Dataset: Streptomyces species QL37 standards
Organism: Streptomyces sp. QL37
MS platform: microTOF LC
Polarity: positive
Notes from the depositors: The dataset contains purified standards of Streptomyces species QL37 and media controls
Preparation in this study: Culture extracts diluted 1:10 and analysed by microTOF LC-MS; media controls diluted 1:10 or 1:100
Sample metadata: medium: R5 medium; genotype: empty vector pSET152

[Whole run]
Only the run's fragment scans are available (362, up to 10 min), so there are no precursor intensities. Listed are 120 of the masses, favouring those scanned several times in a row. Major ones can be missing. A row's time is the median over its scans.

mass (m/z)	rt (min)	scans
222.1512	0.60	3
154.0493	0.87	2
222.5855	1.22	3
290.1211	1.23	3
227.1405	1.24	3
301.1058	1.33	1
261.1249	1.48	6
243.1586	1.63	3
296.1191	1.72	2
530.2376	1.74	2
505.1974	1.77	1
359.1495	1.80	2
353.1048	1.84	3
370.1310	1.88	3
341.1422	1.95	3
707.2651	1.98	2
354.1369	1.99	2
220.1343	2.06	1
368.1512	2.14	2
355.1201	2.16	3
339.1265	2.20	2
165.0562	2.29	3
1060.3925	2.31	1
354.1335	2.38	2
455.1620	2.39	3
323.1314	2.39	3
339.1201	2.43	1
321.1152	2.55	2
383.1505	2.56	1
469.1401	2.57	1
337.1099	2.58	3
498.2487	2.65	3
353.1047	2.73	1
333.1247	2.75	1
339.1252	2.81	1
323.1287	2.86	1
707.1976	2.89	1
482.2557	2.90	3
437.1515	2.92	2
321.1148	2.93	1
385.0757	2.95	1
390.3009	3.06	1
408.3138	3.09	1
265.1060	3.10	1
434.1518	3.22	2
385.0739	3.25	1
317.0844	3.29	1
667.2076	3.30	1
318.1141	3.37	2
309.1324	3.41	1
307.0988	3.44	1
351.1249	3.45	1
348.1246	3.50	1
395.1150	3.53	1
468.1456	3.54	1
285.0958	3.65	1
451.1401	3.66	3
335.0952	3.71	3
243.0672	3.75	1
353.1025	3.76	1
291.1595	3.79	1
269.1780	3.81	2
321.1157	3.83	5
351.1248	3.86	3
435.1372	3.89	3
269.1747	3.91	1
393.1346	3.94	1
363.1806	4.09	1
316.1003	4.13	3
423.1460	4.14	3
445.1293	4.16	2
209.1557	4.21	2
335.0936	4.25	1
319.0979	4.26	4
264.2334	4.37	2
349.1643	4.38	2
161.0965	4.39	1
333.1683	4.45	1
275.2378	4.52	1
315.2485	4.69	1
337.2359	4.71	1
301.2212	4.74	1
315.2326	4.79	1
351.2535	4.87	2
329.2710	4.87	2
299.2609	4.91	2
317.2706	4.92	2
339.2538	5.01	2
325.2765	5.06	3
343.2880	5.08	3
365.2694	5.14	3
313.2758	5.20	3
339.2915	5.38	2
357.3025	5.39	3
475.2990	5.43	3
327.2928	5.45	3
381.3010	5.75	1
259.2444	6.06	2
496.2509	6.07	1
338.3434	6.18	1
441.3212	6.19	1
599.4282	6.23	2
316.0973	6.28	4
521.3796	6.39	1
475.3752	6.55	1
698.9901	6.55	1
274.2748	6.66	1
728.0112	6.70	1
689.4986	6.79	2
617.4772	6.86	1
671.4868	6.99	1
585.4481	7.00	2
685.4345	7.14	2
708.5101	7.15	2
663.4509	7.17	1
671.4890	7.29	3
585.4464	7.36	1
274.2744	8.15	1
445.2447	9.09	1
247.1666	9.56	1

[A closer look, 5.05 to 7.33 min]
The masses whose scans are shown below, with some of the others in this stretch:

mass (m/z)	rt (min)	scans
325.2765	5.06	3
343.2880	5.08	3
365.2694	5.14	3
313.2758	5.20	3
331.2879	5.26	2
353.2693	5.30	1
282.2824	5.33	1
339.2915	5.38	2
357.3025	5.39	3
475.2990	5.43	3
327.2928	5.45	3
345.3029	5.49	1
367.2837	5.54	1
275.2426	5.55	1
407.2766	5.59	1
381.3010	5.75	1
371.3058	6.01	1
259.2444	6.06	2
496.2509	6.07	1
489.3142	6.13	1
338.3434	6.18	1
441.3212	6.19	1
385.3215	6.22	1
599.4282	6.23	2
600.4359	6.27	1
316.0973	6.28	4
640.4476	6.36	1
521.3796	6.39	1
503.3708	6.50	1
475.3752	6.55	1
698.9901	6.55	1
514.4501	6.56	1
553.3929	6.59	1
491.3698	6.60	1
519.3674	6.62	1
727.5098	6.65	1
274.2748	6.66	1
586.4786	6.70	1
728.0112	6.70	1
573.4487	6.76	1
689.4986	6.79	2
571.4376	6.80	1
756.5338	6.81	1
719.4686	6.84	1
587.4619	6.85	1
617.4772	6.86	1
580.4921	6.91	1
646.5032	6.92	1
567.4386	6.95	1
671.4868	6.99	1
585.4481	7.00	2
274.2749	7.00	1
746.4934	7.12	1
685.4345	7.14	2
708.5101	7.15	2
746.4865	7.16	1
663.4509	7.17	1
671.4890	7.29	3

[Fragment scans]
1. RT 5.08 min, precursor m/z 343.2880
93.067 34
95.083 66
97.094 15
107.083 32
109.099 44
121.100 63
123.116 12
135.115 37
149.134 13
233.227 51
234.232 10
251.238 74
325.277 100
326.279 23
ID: Lipid MG 17:1 (C20H38O4, [M+H]+); chains and positions are not fixed.
Fragment ions:
  109.099 C8H13+
  121.100 C9H13+
  123.116 C9H15+
  135.115 C10H15+
  149.134 C11H17+
  233.227 C17H29+
  251.238 C17H31O+ (C3H8O3 lost)
  325.277 C20H37O3+ (H2O lost)

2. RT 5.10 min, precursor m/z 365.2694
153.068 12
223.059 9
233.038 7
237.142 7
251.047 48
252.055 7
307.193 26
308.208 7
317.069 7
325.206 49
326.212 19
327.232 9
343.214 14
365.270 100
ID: Appears at about the same time as scan 1, and the two masses fit one molecule, C20H38O4, as [M+H]+ there and [M+Na]+ here. So this ion is probably C20H38NaO4+.

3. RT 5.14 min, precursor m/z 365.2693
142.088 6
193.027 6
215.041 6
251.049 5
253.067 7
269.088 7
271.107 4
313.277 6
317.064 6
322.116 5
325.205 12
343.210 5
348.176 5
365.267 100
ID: Comes out with scan 1, and together they fit one molecule, C20H38O4, as [M+H]+ there and [M+Na]+ here. So this ion is probably C20H38NaO4+.

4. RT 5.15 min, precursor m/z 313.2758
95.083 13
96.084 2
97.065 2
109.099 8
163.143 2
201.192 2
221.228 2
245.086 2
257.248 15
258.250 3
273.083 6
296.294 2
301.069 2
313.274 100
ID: The ion is C19H37O3+.

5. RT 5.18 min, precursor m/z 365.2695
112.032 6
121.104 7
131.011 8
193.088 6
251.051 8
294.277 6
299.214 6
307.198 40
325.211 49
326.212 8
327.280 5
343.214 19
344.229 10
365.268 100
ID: Comes out with scan 1, and the two masses fit one molecule, C20H38O4, as [M+H]+ there and [M+Na]+ here. So this ion is probably C20H38NaO4+.

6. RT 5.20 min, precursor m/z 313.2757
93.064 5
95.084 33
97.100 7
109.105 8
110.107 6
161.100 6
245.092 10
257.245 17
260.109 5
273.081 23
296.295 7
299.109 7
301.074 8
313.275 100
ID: Best ion formula, uncertain: C19H37O3+.

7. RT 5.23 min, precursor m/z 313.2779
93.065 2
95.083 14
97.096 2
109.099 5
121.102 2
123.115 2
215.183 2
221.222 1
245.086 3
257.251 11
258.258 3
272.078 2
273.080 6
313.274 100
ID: Best ion formula, uncertain: C19H37O3+. A better scan would help confirm this.

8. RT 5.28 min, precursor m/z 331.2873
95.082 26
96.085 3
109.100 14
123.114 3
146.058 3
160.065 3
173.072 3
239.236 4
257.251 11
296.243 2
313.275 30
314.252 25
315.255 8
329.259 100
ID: Best ion formula, uncertain: C19H39O4+. Some main peaks are unassigned, so the spectrum may be mixed.

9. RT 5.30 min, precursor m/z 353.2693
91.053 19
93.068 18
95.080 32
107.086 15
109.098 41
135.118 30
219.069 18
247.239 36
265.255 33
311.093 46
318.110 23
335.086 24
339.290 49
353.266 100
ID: The ion is C19H38NaO4+. This ion alone may not settle the call.

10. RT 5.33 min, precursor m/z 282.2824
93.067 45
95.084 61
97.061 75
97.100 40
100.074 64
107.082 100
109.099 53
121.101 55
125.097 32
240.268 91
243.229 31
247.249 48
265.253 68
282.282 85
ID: Best ion formula, uncertain: C18H36NO+. A better scan would help confirm this.
Fragment ions:
  95.084 C7H11+ (C11H25NO lost)
  97.100 C7H13+ (C11H23NO lost)
  121.101 C9H13+
  125.097 C8H13O+ (C10H23N lost)
  240.268 C16H34N+ (C2H2O lost)
  265.253 C18H33O+ (NH3 lost)
  282.282 precursor

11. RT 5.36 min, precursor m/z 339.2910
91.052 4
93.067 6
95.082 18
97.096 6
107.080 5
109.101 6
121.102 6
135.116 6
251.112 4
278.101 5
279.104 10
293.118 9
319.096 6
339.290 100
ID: Best ion formula, uncertain: C21H39O3+.

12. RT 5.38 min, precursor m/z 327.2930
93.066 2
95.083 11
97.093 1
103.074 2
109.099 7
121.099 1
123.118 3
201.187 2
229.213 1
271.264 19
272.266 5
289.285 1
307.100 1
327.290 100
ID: Best ion formula, uncertain: C20H39O3+. This ion alone may not settle the call.
Fragment ions:
  103.074 C5H11O2+
  109.099 C8H13+
  123.118 C9H15+
  201.187 C12H25O2+ (C8H14O lost)
  229.213 C14H29O2+ (C6H10O lost)
  271.264 C17H35O2+ (C3H4O lost)
  327.290 precursor

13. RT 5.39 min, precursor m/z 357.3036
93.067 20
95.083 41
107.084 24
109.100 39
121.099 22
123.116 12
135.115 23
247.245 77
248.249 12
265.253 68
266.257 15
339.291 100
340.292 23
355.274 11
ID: C21H41O4+; most likely C21H40O4 as [M+H]+. No structure assigned.
Fragment ions:
  107.084 C8H11+
  109.100 C8H13+
  123.116 C9H15+
  135.115 C10H15+
  247.245 C18H31+
  265.253 C18H33O+ (C3H8O3 lost)
  339.291 C21H39O3+ (H2O lost)

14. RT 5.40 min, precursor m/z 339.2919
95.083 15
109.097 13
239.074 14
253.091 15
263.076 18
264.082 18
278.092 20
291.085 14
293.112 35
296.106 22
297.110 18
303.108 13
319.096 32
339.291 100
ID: The ion is C21H39O3+. A better scan would help confirm this. Some main peaks are unassigned, so the spectrum may be mixed.

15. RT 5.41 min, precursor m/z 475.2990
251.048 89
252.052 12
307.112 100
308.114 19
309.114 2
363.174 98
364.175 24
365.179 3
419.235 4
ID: Tentatively bis(2,4-ditert-butylphenyl) hydrogen phosphate, CC(C)(C)c1ccc(OP(=O)(O)Oc2ccc(C(C)(C)C)cc2C(C)(C)C)c(C(C)(C)C)c1 (C28H43O4P, [M+H]+).
Ranked candidates for C28H43O4P [M+H]+:
  bis(2,4-ditert-butylphenyl) hydrogen phosphate, CC(C)(C)c1ccc(OP(=O)(O)Oc2ccc(C(C)(C)C)cc2C(C)(C)C)c(C(C)(C)C)c1 (0.57)
  something else (0.43)
Fragment ions:
  307.112 C16H20O4P+ (C12H24 lost)
  363.174 C20H28O4P+ (C8H16 lost)
  419.235 C24H36O4P+ (C4H8 lost)

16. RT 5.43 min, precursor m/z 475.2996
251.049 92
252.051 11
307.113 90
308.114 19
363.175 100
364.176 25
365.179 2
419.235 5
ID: C28H44O4P+; most likely C28H43O4P as [M+H]+. No structure assigned. Likely class: Organic phosphoric acids and derivatives.
Fragment ions:
  307.113 C16H20O4P+ (C12H24 lost)
  363.175 C20H28O4P+ (C8H16 lost)
  419.235 C24H36O4P+ (C4H8 lost)

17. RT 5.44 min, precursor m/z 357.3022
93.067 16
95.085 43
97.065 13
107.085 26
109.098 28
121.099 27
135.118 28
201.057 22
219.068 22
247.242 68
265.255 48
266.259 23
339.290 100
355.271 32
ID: The ion is C21H41O4+.
Fragment ions:
  95.085 C7H11+
  97.065 C6H9O+
  107.085 C8H11+
  135.118 C10H15+
  247.242 C18H31+
  265.255 C18H33O+ (C3H8O3 lost)
  339.290 C21H39O3+ (H2O lost)

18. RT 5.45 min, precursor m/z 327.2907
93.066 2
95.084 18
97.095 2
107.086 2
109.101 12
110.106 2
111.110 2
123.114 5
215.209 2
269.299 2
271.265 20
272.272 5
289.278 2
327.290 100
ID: Best ion formula, uncertain: C20H39O3+.
Fragment ions:
  95.084 C7H11+
  107.086 C8H11+
  109.101 C8H13+
  271.265 C17H35O2+ (C3H4O lost)

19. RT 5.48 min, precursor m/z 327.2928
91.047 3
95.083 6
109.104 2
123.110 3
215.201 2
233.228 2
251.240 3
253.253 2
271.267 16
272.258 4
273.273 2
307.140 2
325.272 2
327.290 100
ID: Best ion formula, uncertain: C20H39O3+. This ion alone may not settle the call.

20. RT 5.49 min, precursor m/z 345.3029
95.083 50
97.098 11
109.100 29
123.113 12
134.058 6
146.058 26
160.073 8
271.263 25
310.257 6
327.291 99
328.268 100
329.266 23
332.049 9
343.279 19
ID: The ion is C20H41O4+.

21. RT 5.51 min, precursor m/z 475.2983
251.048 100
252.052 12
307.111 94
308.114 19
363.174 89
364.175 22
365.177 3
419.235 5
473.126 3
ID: The ion is C28H44O4P+. Likely class: Organic phosphoric acids and derivatives.
Fragment ions:
  307.111 C16H20O4P+ (C12H24 lost)
  363.174 C20H28O4P+ (C8H16 lost)
  419.235 C24H36O4P+ (C4H8 lost)

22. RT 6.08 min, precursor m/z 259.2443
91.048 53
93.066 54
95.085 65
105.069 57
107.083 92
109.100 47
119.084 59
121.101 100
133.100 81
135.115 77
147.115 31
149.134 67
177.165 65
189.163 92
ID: The ion is C19H31+.
Fragment ions:
  95.085 C7H11+ (C12H20 lost)
  105.069 C8H9+ (C11H22 lost)
  109.100 C8H13+ (C11H18 lost)
  119.084 C9H11+ (C10H20 lost)
  121.101 C9H13+ (C10H18 lost)
  133.100 C10H13+ (C9H18 lost)
  149.134 C11H17+ (C8H14 lost)
  177.165 C13H21+ (C6H10 lost)
  189.163 C14H21+ (C5H10 lost)

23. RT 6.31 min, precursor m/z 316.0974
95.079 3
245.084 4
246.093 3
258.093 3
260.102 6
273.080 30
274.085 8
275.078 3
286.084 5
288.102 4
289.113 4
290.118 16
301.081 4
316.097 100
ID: Neutral losses: CO to 288.102, CH2O to 286.084. No confident formula. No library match.

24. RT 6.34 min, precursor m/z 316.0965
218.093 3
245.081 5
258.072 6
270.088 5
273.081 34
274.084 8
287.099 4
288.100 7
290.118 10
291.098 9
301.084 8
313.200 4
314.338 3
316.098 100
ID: Neutral losses: CO to 288.100, CH2O2 to 270.088. Ranked ion formulas (unconfirmed): C12H18N3O5S+ 0.22. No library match.

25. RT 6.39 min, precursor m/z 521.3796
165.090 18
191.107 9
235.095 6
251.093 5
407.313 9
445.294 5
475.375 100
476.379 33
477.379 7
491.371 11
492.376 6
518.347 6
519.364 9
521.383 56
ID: Neutral losses: CH2O2 to 475.375. Ranked ion formulas (unconfirmed): C26H53N2O8+ 0.25. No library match.

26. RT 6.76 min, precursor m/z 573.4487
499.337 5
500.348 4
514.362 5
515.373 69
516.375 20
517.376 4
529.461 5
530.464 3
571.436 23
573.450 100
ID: Ranked ion formulas (unconfirmed): C31H61N2O7+ 0.09. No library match.

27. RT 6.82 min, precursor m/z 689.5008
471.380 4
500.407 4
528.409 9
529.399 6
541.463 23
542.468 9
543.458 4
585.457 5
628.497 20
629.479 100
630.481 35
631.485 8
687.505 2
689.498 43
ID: Best ion formula, uncertain: C39H70NaO8+.
Ranked candidates for C39H70O8 [M+Na]+:
  Plagioneurin a, CCCCCCCCCCCCC(O)C1CCC(C(O)CC(CCCCC(O)CCCCCCCC2=CC(C)OC2=O)OC(C)=O)O1 (0.09)
  Uvaribonin, CCCCCCCCCCCCC(O)C1CCC(C(CC(O)CCCCCCCCCC(O)CCC2=CC(C)OC2=O)OC(C)=O)O1 (0.07)
  something else (0.84)
Fragment ions:
  585.457 C37H61O5+
  689.498 precursor

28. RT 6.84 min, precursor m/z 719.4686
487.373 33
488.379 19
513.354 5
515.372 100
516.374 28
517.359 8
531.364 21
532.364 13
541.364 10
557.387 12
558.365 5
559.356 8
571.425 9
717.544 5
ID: Ranked ion formulas (unconfirmed): C41H68O8P+ 0.28. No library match.

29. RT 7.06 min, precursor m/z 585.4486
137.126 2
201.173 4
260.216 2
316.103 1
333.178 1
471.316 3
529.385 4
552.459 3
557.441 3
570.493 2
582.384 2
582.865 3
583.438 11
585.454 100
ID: The ion is C35H62NaO5+. This ion alone may not settle the call.

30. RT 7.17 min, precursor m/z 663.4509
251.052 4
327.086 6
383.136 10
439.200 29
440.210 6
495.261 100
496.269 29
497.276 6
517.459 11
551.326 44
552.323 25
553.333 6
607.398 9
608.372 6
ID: Likely Tris(2,4-di-tert-butylphenyl)phosphate, CC(C)(C)c1ccc(OP(=O)(Oc2ccc(C(C)(C)C)cc2C(C)(C)C)Oc2ccc(C(C)(C)C)cc2C(C)(C)C)c(C(C)(C)C)c1 (C42H63O4P, [M+H]+).
Ranked candidates for C42H63O4P [M+H]+:
  Tris(2,4-di-tert-butylphenyl)phosphate, CC(C)(C)c1ccc(OP(=O)(Oc2ccc(C(C)(C)C)cc2C(C)(C)C)Oc2ccc(C(C)(C)C)cc2C(C)(C)C)c(C(C)(C)C)c1 (0.82)
  something else (0.18)
Fragment ions:
  439.200 C26H32O4P+
  495.261 C30H40O4P+ (C12H24 lost)
  497.276 C30H42O4P+ (C12H22 lost)
  551.326 C34H48O4P+ (C8H16 lost)

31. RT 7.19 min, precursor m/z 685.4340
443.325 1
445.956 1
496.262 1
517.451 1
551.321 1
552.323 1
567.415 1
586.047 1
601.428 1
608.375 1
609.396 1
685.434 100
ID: Appears at about the same time as scan 30, and together they fit one molecule, C42H63O4P, as [M+H]+ there and [M+Na]+ here. That would make the ion C42H63NaO4P+.

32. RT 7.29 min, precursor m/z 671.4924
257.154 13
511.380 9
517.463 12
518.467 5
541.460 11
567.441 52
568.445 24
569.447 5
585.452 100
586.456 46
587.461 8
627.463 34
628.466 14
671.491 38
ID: Ranked ion formulas (unconfirmed): C41H67O7+ 0.24. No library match.

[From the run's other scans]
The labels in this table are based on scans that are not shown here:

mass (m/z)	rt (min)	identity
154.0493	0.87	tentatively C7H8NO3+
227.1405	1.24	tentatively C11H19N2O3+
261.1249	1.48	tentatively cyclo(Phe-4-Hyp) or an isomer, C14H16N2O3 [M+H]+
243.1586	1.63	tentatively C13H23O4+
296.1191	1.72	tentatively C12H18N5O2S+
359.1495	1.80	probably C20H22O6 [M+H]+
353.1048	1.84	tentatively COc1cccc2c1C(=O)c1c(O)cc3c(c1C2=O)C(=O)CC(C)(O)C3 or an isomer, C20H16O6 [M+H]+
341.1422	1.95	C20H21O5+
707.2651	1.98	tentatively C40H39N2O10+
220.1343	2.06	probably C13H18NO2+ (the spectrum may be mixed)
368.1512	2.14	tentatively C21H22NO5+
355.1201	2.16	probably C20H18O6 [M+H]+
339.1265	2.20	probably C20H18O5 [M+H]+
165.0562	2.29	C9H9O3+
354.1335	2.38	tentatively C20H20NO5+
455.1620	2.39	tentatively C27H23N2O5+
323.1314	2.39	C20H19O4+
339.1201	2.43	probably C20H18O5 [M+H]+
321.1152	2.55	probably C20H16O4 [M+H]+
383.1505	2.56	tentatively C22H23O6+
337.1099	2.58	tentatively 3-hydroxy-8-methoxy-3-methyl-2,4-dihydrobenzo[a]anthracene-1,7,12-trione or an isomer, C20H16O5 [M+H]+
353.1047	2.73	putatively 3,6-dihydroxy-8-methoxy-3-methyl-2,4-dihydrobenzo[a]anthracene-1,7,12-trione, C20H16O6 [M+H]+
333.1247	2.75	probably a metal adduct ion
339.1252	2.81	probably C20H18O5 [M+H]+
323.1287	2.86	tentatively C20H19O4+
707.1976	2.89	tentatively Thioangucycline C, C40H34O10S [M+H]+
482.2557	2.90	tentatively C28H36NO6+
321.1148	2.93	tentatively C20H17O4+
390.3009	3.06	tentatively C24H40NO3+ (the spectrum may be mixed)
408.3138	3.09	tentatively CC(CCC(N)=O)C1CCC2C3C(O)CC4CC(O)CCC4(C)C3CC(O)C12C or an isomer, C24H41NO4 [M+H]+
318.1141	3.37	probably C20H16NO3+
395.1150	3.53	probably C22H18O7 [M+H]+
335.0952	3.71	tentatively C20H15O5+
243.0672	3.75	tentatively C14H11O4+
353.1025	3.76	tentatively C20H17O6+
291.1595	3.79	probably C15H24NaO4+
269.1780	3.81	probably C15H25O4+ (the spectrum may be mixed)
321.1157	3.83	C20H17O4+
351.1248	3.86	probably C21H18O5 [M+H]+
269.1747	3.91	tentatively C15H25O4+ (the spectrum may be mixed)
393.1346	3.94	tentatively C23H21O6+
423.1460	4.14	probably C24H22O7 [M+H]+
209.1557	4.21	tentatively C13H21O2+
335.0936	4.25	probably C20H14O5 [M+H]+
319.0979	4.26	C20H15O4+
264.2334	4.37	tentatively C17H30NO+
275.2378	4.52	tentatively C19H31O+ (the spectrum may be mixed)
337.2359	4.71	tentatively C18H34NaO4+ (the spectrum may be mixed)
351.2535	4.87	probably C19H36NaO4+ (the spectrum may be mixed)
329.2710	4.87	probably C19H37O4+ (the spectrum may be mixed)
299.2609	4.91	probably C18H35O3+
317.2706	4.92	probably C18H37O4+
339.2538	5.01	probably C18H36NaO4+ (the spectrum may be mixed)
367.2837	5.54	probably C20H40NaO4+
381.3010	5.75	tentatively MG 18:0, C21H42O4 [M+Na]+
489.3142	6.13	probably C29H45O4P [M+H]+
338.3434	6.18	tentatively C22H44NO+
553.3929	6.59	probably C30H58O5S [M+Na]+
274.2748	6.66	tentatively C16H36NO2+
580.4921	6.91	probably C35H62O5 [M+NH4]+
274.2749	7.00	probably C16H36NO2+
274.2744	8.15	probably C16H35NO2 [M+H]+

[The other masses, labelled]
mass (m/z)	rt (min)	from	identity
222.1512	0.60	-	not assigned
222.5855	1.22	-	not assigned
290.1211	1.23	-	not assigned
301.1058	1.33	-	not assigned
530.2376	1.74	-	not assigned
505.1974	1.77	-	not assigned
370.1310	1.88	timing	probably [M+NH4]+ of the molecule that gives 353.1048 (C20H16O6)
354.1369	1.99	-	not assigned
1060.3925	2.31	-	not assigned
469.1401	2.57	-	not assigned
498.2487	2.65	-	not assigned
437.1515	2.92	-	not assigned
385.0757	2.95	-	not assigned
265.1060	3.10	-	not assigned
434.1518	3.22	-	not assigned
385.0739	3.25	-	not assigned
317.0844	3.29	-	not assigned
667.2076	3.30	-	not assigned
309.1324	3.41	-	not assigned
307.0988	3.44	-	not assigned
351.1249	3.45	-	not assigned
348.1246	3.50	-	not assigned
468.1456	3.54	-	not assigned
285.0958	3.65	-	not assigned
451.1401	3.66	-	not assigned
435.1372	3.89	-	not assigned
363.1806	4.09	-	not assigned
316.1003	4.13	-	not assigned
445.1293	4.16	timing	probably [M+Na]+ of the molecule that gives 423.1460 (C24H22O7)
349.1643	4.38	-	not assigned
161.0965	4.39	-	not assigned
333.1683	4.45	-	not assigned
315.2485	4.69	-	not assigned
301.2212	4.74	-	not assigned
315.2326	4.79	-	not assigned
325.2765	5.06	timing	probably [M+H-H2O]+ of the molecule that gives 343.2880 (MG 17:1)
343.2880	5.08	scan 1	MG 17:1, C20H38O4 [M+H]+
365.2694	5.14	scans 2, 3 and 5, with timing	probably [M+Na]+ of the molecule that gives 343.2880 (MG 17:1)
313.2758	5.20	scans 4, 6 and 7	probably C19H37O3+
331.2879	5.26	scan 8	tentatively C19H39O4+ (the spectrum may be mixed)
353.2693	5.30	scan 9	probably C19H38NaO4+
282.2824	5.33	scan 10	tentatively C18H36NO+
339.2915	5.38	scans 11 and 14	tentatively C21H39O3+
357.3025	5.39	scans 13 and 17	probably C21H40O4 [M+H]+
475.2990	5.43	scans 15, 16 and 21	tentatively bis(2,4-ditert-butylphenyl) hydrogen phosphate, C28H43O4P [M+H]+, usually a lab contaminant
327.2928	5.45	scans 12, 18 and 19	tentatively C20H39O3+
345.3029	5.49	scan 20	probably C20H41O4+
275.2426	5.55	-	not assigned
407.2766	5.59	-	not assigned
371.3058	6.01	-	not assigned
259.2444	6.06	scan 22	C19H31+
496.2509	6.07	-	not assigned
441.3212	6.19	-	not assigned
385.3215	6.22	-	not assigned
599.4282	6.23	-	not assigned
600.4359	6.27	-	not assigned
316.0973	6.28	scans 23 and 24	not assigned
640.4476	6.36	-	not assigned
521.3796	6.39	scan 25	not assigned
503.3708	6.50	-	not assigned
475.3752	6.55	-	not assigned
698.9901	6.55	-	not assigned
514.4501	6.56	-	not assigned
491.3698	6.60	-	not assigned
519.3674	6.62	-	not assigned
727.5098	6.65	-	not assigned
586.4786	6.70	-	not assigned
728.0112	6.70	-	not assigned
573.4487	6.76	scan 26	not assigned
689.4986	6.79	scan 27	tentatively C39H70NaO8+
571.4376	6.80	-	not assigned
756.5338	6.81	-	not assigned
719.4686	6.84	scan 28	not assigned
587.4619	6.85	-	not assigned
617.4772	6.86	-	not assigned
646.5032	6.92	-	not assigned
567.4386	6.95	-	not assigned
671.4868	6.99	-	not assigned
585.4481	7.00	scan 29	probably C35H62NaO5+
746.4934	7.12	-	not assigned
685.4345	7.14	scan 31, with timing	probably [M+Na]+ of the molecule that gives 663.4509 (likely Tris(2,4-di-tert-butylphenyl)phosphate), usually a lab contaminant
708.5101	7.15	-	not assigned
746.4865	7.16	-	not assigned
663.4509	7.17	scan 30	likely Tris(2,4-di-tert-butylphenyl)phosphate, C42H63O4P [M+H]+, usually a lab contaminant
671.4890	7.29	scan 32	not assigned
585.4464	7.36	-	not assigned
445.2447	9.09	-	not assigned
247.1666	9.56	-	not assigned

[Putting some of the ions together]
- At 1.84 min, 2 masses probably come from one molecule, tentatively COc1cccc2c1C(=O)c1c(O)cc3c(c1C2=O)C(=O)CC(C)(O)C3 or an isomer (C20H16O6): 353.1048 [M+H]+ and 370.1310 [M+NH4]+.
- At 4.14 min, 2 masses probably come from one molecule, C24H22O7: 423.1460 [M+H]+ and 445.1293 [M+Na]+.
- At 5.08 min, 3 masses probably come from one molecule, MG 17:1 (C20H38O4): 343.2880 [M+H]+, 365.2694 [M+Na]+ and 325.2765 [M+H-H2O]+.
- At 7.17 min, 2 masses probably come from one molecule, likely Tris(2,4-di-tert-butylphenyl)phosphate (C42H63O4P), usually a lab contaminant: 663.4509 [M+H]+ and 685.4345 [M+Na]+.